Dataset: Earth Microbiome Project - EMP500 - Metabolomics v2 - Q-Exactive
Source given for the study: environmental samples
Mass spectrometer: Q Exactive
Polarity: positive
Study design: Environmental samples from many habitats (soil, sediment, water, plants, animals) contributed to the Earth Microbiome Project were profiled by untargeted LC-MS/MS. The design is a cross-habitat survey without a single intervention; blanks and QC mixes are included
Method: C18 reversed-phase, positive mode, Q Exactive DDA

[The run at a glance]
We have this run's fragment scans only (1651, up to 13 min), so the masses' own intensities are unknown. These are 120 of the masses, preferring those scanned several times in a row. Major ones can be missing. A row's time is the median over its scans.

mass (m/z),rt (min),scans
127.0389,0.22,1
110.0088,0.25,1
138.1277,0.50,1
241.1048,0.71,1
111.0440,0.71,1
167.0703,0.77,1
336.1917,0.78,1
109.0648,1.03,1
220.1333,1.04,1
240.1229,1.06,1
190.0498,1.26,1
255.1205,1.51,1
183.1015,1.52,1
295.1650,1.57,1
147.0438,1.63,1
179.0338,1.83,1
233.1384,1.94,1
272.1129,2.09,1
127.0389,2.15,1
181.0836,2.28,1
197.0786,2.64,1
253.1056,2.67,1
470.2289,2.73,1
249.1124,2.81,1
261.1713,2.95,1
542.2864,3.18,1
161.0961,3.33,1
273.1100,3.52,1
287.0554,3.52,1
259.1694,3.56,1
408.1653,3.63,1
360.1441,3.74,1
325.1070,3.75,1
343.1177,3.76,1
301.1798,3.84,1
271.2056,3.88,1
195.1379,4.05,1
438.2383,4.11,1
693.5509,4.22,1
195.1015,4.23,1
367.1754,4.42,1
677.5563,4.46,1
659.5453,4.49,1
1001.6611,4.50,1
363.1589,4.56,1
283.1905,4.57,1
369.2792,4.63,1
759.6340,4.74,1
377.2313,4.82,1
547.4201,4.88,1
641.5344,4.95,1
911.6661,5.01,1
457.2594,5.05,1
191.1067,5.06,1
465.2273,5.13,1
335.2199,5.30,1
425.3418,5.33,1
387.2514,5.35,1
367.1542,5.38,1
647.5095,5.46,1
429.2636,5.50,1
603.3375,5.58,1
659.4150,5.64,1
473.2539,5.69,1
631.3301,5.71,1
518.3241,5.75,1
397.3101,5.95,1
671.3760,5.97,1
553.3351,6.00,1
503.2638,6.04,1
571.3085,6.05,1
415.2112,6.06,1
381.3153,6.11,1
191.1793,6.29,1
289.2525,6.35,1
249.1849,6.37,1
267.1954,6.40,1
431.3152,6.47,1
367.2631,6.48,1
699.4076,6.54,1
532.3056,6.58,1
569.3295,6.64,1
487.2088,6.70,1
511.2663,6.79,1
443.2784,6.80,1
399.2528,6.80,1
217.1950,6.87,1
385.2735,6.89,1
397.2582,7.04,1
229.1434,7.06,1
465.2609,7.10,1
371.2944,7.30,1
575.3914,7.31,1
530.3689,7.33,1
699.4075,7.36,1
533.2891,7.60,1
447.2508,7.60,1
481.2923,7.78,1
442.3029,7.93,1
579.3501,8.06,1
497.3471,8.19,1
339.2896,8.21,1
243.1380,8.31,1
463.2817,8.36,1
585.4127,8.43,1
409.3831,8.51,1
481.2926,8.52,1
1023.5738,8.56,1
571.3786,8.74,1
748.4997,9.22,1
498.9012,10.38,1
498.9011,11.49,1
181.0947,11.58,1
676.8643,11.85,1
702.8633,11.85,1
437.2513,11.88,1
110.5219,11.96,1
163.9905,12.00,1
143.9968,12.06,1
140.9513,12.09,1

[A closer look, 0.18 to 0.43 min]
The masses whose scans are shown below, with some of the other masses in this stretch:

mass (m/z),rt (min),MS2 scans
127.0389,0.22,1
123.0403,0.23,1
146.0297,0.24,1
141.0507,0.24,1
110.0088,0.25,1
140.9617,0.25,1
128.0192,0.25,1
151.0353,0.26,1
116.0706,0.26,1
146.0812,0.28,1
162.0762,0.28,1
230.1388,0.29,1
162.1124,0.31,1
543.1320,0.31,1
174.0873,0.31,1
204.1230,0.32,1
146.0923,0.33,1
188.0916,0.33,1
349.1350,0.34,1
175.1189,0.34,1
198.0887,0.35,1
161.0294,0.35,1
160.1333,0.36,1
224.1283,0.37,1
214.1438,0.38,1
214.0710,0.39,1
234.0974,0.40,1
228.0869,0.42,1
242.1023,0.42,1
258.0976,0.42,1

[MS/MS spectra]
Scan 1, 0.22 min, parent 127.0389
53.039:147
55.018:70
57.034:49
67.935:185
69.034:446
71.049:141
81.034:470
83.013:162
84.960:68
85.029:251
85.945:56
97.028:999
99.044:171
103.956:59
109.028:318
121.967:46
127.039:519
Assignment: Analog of Vanillin (COc1cc(C=O)ccc1O); mass difference -26.0157, -C2H2. Formula C6H6O3, [M+H]+. Treat the relationship as a lead only.
Annotated peaks: 127.039: C6H7O3+ (precursor) | 109.028: C6H5O2+ (loss of H2O) | 99.044: C5H7O2+ (loss of CO) | 97.028: C5H5O2+ (loss of CH2O) | 85.029: C4H5O2+ (loss of C2H2O) | 83.013: C4H3O2+ (loss of C2H4O) | 81.034: C5H5O+ (loss of CH2O2) | 71.049: C4H7O+ (loss of C2O2) | 69.034: C4H5O+ (loss of C2H2O2) | 57.034: C3H5O+ (loss of C3H2O2) | 55.018: C3H3O+ (loss of C3H4O2) | 53.039: C4H5+ (loss of C2H2O3)

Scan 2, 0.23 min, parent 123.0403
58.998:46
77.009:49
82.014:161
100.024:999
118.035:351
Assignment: Probably not a sample metabolite as such: magnesium adduct ion, MgC4H7N2O+. Estimated probability 0.89.

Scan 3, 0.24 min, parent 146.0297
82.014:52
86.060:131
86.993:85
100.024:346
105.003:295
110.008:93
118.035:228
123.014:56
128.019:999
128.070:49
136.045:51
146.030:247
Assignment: Probably not a sample metabolite as such: magnesium adduct ion, MgC3H8NO4+. Estimated probability 0.95.

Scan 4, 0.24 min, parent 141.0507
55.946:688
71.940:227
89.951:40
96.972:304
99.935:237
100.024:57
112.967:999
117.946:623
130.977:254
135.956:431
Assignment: Probably not a sample metabolite as such: magnesium adduct ion, MgC4H9N2O2+. A better scan would help confirm this. Estimated probability 0.74.

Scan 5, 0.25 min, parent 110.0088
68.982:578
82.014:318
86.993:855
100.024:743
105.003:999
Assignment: Probably not a sample metabolite as such: magnesium adduct ion, MgC3H4NO2+. Estimated probability 0.97.

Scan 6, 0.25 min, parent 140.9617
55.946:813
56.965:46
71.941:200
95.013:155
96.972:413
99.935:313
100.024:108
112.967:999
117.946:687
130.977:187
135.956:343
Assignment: Likely inorganic or metal-containing ion. Estimated probability 0.80.

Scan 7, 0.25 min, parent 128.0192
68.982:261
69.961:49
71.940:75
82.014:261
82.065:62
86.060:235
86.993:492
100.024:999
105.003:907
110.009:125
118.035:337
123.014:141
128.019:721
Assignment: Probably not a sample metabolite as such: magnesium adduct ion, MgC3H6NO3+. Estimated probability 0.73.

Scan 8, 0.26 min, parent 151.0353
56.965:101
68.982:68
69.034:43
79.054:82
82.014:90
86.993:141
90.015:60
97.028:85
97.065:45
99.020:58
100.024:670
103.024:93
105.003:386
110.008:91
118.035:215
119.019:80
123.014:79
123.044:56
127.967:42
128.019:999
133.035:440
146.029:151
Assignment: Probably not a sample metabolite as such: magnesium adduct ion, MgC5H7N2O2+. A better scan would help confirm this. Estimated probability 0.77.

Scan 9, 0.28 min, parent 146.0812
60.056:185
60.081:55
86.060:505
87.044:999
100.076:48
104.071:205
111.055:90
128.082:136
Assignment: Composition C6H12NO3+; not identified further. Estimated probability 1.00. Likely class: Carboxylic acids and derivatives.
Annotated peaks: 104.071: C4H10NO2+ (loss of C2H2O) | 100.076: C5H10NO+ (loss of CH2O2) | 87.044: C4H7O2+ (loss of C2H5NO) | 86.060: C4H8NO+ (loss of C2H4O2) | 60.081: C3H10N+ (loss of C3H2O3)

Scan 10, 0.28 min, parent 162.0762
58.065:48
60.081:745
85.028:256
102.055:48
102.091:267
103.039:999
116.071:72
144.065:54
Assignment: Tentatively Glutamic acid gamma methyl ester, COC(=O)CCC(N)C(=O)O (C6H11NO4, [M+H]+). Estimated probability 0.65. Likely class: Carboxylic acids and derivatives.
Annotated peaks: 144.065: C6H10NO3+ (loss of H2O) | 116.071: C5H10NO2+ (loss of CH2O2) | 103.039: C4H7O3+ (loss of C2H5NO) | 102.055: C4H8NO2+ (loss of C2H4O2) | 85.028: C4H5O2+ (loss of C2H7NO2) | 60.081: C3H10N+ | 58.065: C3H8N+
Possible structures for C6H11NO4 [M+H]+ (probability): Glutamic acid gamma methyl ester, COC(=O)CCC(N)C(=O)O (0.65) | methyl glutamate, COC(=O)C(N)CCC(=O)O (0.03) | other (0.32)

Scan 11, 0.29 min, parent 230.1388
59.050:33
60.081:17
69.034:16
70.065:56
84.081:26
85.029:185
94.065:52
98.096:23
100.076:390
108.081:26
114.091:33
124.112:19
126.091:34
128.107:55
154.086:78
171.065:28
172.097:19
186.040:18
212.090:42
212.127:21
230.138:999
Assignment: [M+H]+ of CAR 4:1, C11H19NO4 (rule-based lipid annotation).
Annotated peaks: 230.138: C11H20NO4+ (precursor) | 172.097: C8H14NO3+ (loss of C3H6O) | 171.065: C8H11O4+ (loss of C3H9N) | 154.086: C8H12NO2+ (loss of C3H8O2) | 128.107: C7H14NO+ | 126.091: C7H12NO+ | 124.112: C8H14N+ | 114.091: C6H12NO+ | 108.081: C7H10N+ | 100.076: C5H10NO+ | 98.096: C6H12N+ | 94.065: C6H8N+ | 85.029: C4H5O2+ | 84.081: C5H10N+ | 70.065: C4H8N+ | 69.034: C4H5O+ | 60.081: C3H10N+ | 59.050: C3H7O+

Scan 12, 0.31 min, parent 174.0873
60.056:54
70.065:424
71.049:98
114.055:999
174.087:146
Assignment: Ion C6H12N3O3+, likely [M+H]+ of C6H11N3O3; structure open. Estimated probability 0.81. Likely class: Carboxylic acids and derivatives.
Annotated peaks: 174.087: C6H12N3O3+ (precursor) | 114.055: C5H8NO2+ (loss of CH4N2O) | 71.049: C4H7O+ | 70.065: C4H8N+
Possible structures for C6H11N3O3 [M+H]+ (probability): 2-oxoarginine, N=C(N)NCCCC(=O)C(=O)O (0.61) | other (0.39)

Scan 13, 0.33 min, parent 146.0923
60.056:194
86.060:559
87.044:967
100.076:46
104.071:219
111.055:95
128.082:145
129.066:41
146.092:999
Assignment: C5H11N3O2, seen as [M+H]+. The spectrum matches 4-guanidinobutanoic acid, NC(N)=NCCCC(=O)O (MSI level 2). Stereochemistry is not determined. Belongs to Organic acids and derivatives > Carboxylic acids and derivatives.
Annotated peaks: 146.092: C5H12N3O2+ (precursor) | 129.066: C5H9N2O2+ (loss of NH3) | 128.082: C5H10N3O+ (loss of H2O) | 111.055: C5H7N2O+ (loss of H2O + NH3) | 104.071: C4H10NO2+ (loss of CH2N2) | 87.044: C4H7O2+ (*CCCC(=O)O) | 86.060: C4H8NO+ (loss of CH4N2O)

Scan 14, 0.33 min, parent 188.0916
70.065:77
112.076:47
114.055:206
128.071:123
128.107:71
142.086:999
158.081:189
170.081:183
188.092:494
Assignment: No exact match. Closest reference: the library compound, CC(C(O)O)N1CCCC1C(=O)O ([M+H]+ 190.1074), shifted by -2.0157 (-H2). Formula C8H13NO4, [M+H]+. The link is tentative.
Annotated peaks: 188.092: C8H14NO4+ (precursor) | 170.081: C8H12NO3+ (loss of H2O) | 142.086: C7H12NO2+ (loss of CH2O2) | 128.071: C6H10NO2+ (loss of C2H4O2) | 114.055: C5H8NO2+ (loss of C3H6O2) | 70.065: C4H8N+

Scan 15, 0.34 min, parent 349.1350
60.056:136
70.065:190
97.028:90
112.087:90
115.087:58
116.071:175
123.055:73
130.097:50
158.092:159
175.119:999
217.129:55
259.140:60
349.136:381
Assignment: Ion C12H21N4O8+, likely [M+H]+ of C12H20N4O8; structure open. Estimated probability 0.96. Likely class: Carboxylic acids and derivatives.
Annotated peaks: 349.136: C12H21N4O8+ (precursor) | 259.140: C10H19N4O4+ (loss of C2H2O4) | 217.129: C8H17N4O3+ | 175.119: C6H15N4O2+ | 158.092: C6H12N3O2+ | 130.097: C5H12N3O+ | 123.055: C6H7N2O+ | 116.071: C5H10NO2+ | 115.087: C5H11N2O+ | 112.087: C5H10N3+ | 97.028: C5H5O2+ | 70.065: C4H8N+
Possible structures for C12H20N4O8 [M+H]+ (probability): N=C(N)NCCCC(NC(=O)C(O)(CC(=O)O)CC(=O)O)C(=O)O (0.17) | NC(N)=NCCCC(N)C(=O)OC(=O)CC(O)(CC(=O)O)C(=O)O (0.04) | N2-(2-Carboxymethyl-2-hydroxysuccinoyl)arginine, COC(=O)C(O)(CC(=O)O)C(=O)NC(CCCNC(=N)N)C(=O)O (0.03) | other (0.76)

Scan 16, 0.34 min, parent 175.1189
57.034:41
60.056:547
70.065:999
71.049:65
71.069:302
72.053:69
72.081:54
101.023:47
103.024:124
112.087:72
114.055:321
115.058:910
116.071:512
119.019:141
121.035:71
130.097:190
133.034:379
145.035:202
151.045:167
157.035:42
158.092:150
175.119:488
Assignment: Likely Arginine, NC(N)=NCCCC(N)C(=O)O (C6H14N4O2, [M+H]+). Estimated probability 0.81. Likely class: Carboxylic acids and derivatives.
Annotated peaks: 175.119: C6H15N4O2+ (precursor) | 158.092: C6H12N3O2+ (loss of NH3) | 130.097: C5H12N3O+ (loss of CH3NO) | 116.071: C5H10NO2+ (*CCCC(N)C(=O)O) | 114.055: C5H8NO2+ (loss of CH7N3) | 112.087: C5H10N3+ (loss of CH5NO2) | 72.081: C4H10N+ | 71.049: C4H7O+ | 70.065: C4H8N+ | 57.034: C3H5O+
Possible structures for C6H14N4O2 [M+H]+ (probability): Arginine, NC(N)=NCCCC(N)C(=O)O (0.81) | other (0.19)

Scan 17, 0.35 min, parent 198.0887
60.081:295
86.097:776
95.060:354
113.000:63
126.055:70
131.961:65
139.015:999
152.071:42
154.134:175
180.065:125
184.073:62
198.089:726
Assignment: Composition C6H17NO4P+; not identified further. Estimated probability 0.91.
Annotated peaks: 198.089: C6H17NO4P+ (precursor) | 184.073: C5H15NO4P+ (loss of CH2) | 139.015: C3H8O4P+ (loss of C3H9N) | 113.000: CH6O4P+ (loss of C5H11N) | 86.097: C5H12N+ | 60.081: C3H10N+
Possible structures for C6H16NO4P [M+H]+ (probability): 2-[hydroxy(methoxy)phosphoryl]oxyethyl-trimethylazanium, COP(=O)([O-])OCC[N+](C)(C)C (0.17) | other (0.83)

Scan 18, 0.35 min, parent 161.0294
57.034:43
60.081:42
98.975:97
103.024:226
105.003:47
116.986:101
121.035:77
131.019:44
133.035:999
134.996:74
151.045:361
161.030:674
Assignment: Probably not a sample metabolite as such: magnesium adduct ion, MgC4H9O5+. Estimated probability 0.94.

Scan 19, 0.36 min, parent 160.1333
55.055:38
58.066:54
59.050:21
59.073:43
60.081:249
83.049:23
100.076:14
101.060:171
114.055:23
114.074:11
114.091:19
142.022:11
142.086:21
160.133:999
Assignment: Composition C8H18NO2+; not identified further. Estimated probability 1.00.
Annotated peaks: 160.133: C8H18NO2+ (precursor) | 114.091: C6H12NO+ (loss of C2H6O) | 101.060: C5H9O2+ (loss of C3H9N) | 100.076: C5H10NO+ (loss of C3H8O) | 83.049: C5H7O+ | 60.081: C3H10N+ | 59.050: C3H7O+ | 58.066: C3H8N+ | 55.055: C4H7+

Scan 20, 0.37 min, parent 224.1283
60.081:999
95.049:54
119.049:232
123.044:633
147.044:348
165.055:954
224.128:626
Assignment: Composition C12H18NO3+; not identified further. Estimated probability 1.00. Likely class: Carboxylic acids and derivatives.
Annotated peaks: 224.128: C12H18NO3+ (precursor) | 165.055: C9H9O3+ (loss of C3H9N) | 147.044: C9H7O2+ | 123.044: C7H7O2+ | 119.049: C8H7O+ | 95.049: C6H7O+ | 60.081: C3H10N+

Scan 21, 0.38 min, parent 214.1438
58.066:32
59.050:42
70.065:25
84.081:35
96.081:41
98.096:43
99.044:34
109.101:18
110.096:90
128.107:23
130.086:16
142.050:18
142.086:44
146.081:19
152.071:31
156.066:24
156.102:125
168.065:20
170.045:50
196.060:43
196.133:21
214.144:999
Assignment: Best ion formula, uncertain: C11H20NO3+. Estimated probability 0.84.
Annotated peaks: 214.144: C11H20NO3+ (precursor) | 196.133: C11H18NO2+ (loss of H2O) | 156.102: C8H14NO2+ (loss of C3H6O) | 156.066: C7H10NO3+ (loss of C4H10) | 152.071: C8H10NO2+ | 146.081: C6H12NO3+ (loss of C5H8) | 142.086: C7H12NO2+ (loss of C4H8O) | 142.050: C6H8NO3+ (loss of C5H12) | 130.086: C6H12NO2+ (loss of C5H8O) | 128.107: C7H14NO+ (loss of C4H6O2) | 110.096: C7H12N+ | 109.101: C8H13+ | 99.044: C5H7O2+ | 98.096: C6H12N+ | 96.081: C6H10N+ | 84.081: C5H10N+ | 70.065: C4H8N+ | 59.050: C3H7O+ | 58.066: C3H8N+

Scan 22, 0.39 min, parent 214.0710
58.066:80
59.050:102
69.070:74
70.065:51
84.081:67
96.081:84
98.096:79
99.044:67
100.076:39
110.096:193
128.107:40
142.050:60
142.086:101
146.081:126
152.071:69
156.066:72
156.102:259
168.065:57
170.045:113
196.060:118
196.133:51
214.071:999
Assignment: Composition C9H12NO5+; not identified further. Estimated probability 0.93.
Annotated peaks: 214.071: C9H12NO5+ (precursor) | 196.060: C9H10NO4+ (loss of H2O) | 170.045: C7H8NO4+ (loss of C2H4O) | 168.065: C8H10NO3+ (loss of CH2O2) | 156.066: C7H10NO3+ (loss of C2H2O2) | 152.071: C8H10NO2+ (loss of CH2O3) | 142.086: C7H12NO2+ (loss of C2O3) | 142.050: C6H8NO3+ (loss of C3H4O2) | 100.076: C5H10NO+ | 99.044: C5H7O2+ | 98.096: C6H12N+ | 96.081: C6H10N+ | 84.081: C5H10N+ | 70.065: C4H8N+ | 69.070: C5H9+ | 59.050: C3H7O+ | 58.066: C3H8N+

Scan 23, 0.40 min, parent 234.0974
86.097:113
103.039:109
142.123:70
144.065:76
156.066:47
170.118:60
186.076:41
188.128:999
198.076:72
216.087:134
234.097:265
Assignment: Composition C9H16NO6+; not identified further.

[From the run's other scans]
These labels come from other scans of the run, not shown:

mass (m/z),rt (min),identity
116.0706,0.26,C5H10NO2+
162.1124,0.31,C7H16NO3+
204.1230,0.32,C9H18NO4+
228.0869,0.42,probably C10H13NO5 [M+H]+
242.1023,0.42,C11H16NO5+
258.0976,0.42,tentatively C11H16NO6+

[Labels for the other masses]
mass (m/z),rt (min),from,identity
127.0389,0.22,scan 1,probably C6H6O3 [M+H]+
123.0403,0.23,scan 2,probably a magnesium adduct ion
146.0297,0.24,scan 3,probably a magnesium adduct ion
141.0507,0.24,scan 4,probably a magnesium adduct ion
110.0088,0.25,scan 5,probably a magnesium adduct ion
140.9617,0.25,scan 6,probably an inorganic or metal-containing ion
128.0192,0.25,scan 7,probably a magnesium adduct ion
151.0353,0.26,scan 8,probably a magnesium adduct ion
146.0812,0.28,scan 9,C6H12NO3+
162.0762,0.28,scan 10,"tentatively Glutamic acid gamma methyl ester, C6H11NO4 [M+H]+"
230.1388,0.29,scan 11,"CAR 4:1, C11H19NO4 [M+H]+"
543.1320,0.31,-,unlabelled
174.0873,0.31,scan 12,probably C6H11N3O3 [M+H]+
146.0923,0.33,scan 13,"putatively 4-guanidinobutanoic acid, C5H11N3O2 [M+H]+"
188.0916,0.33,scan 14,probably C8H13NO4 [M+H]+
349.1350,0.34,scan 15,probably C12H20N4O8 [M+H]+
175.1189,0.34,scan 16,"likely Arginine, C6H14N4O2 [M+H]+"
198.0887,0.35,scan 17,C6H17NO4P+
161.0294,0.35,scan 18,probably a magnesium adduct ion
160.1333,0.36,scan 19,C8H18NO2+
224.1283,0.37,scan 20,C12H18NO3+
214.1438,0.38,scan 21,tentatively C11H20NO3+
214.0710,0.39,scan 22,C9H12NO5+
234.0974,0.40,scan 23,probably C9H16NO6+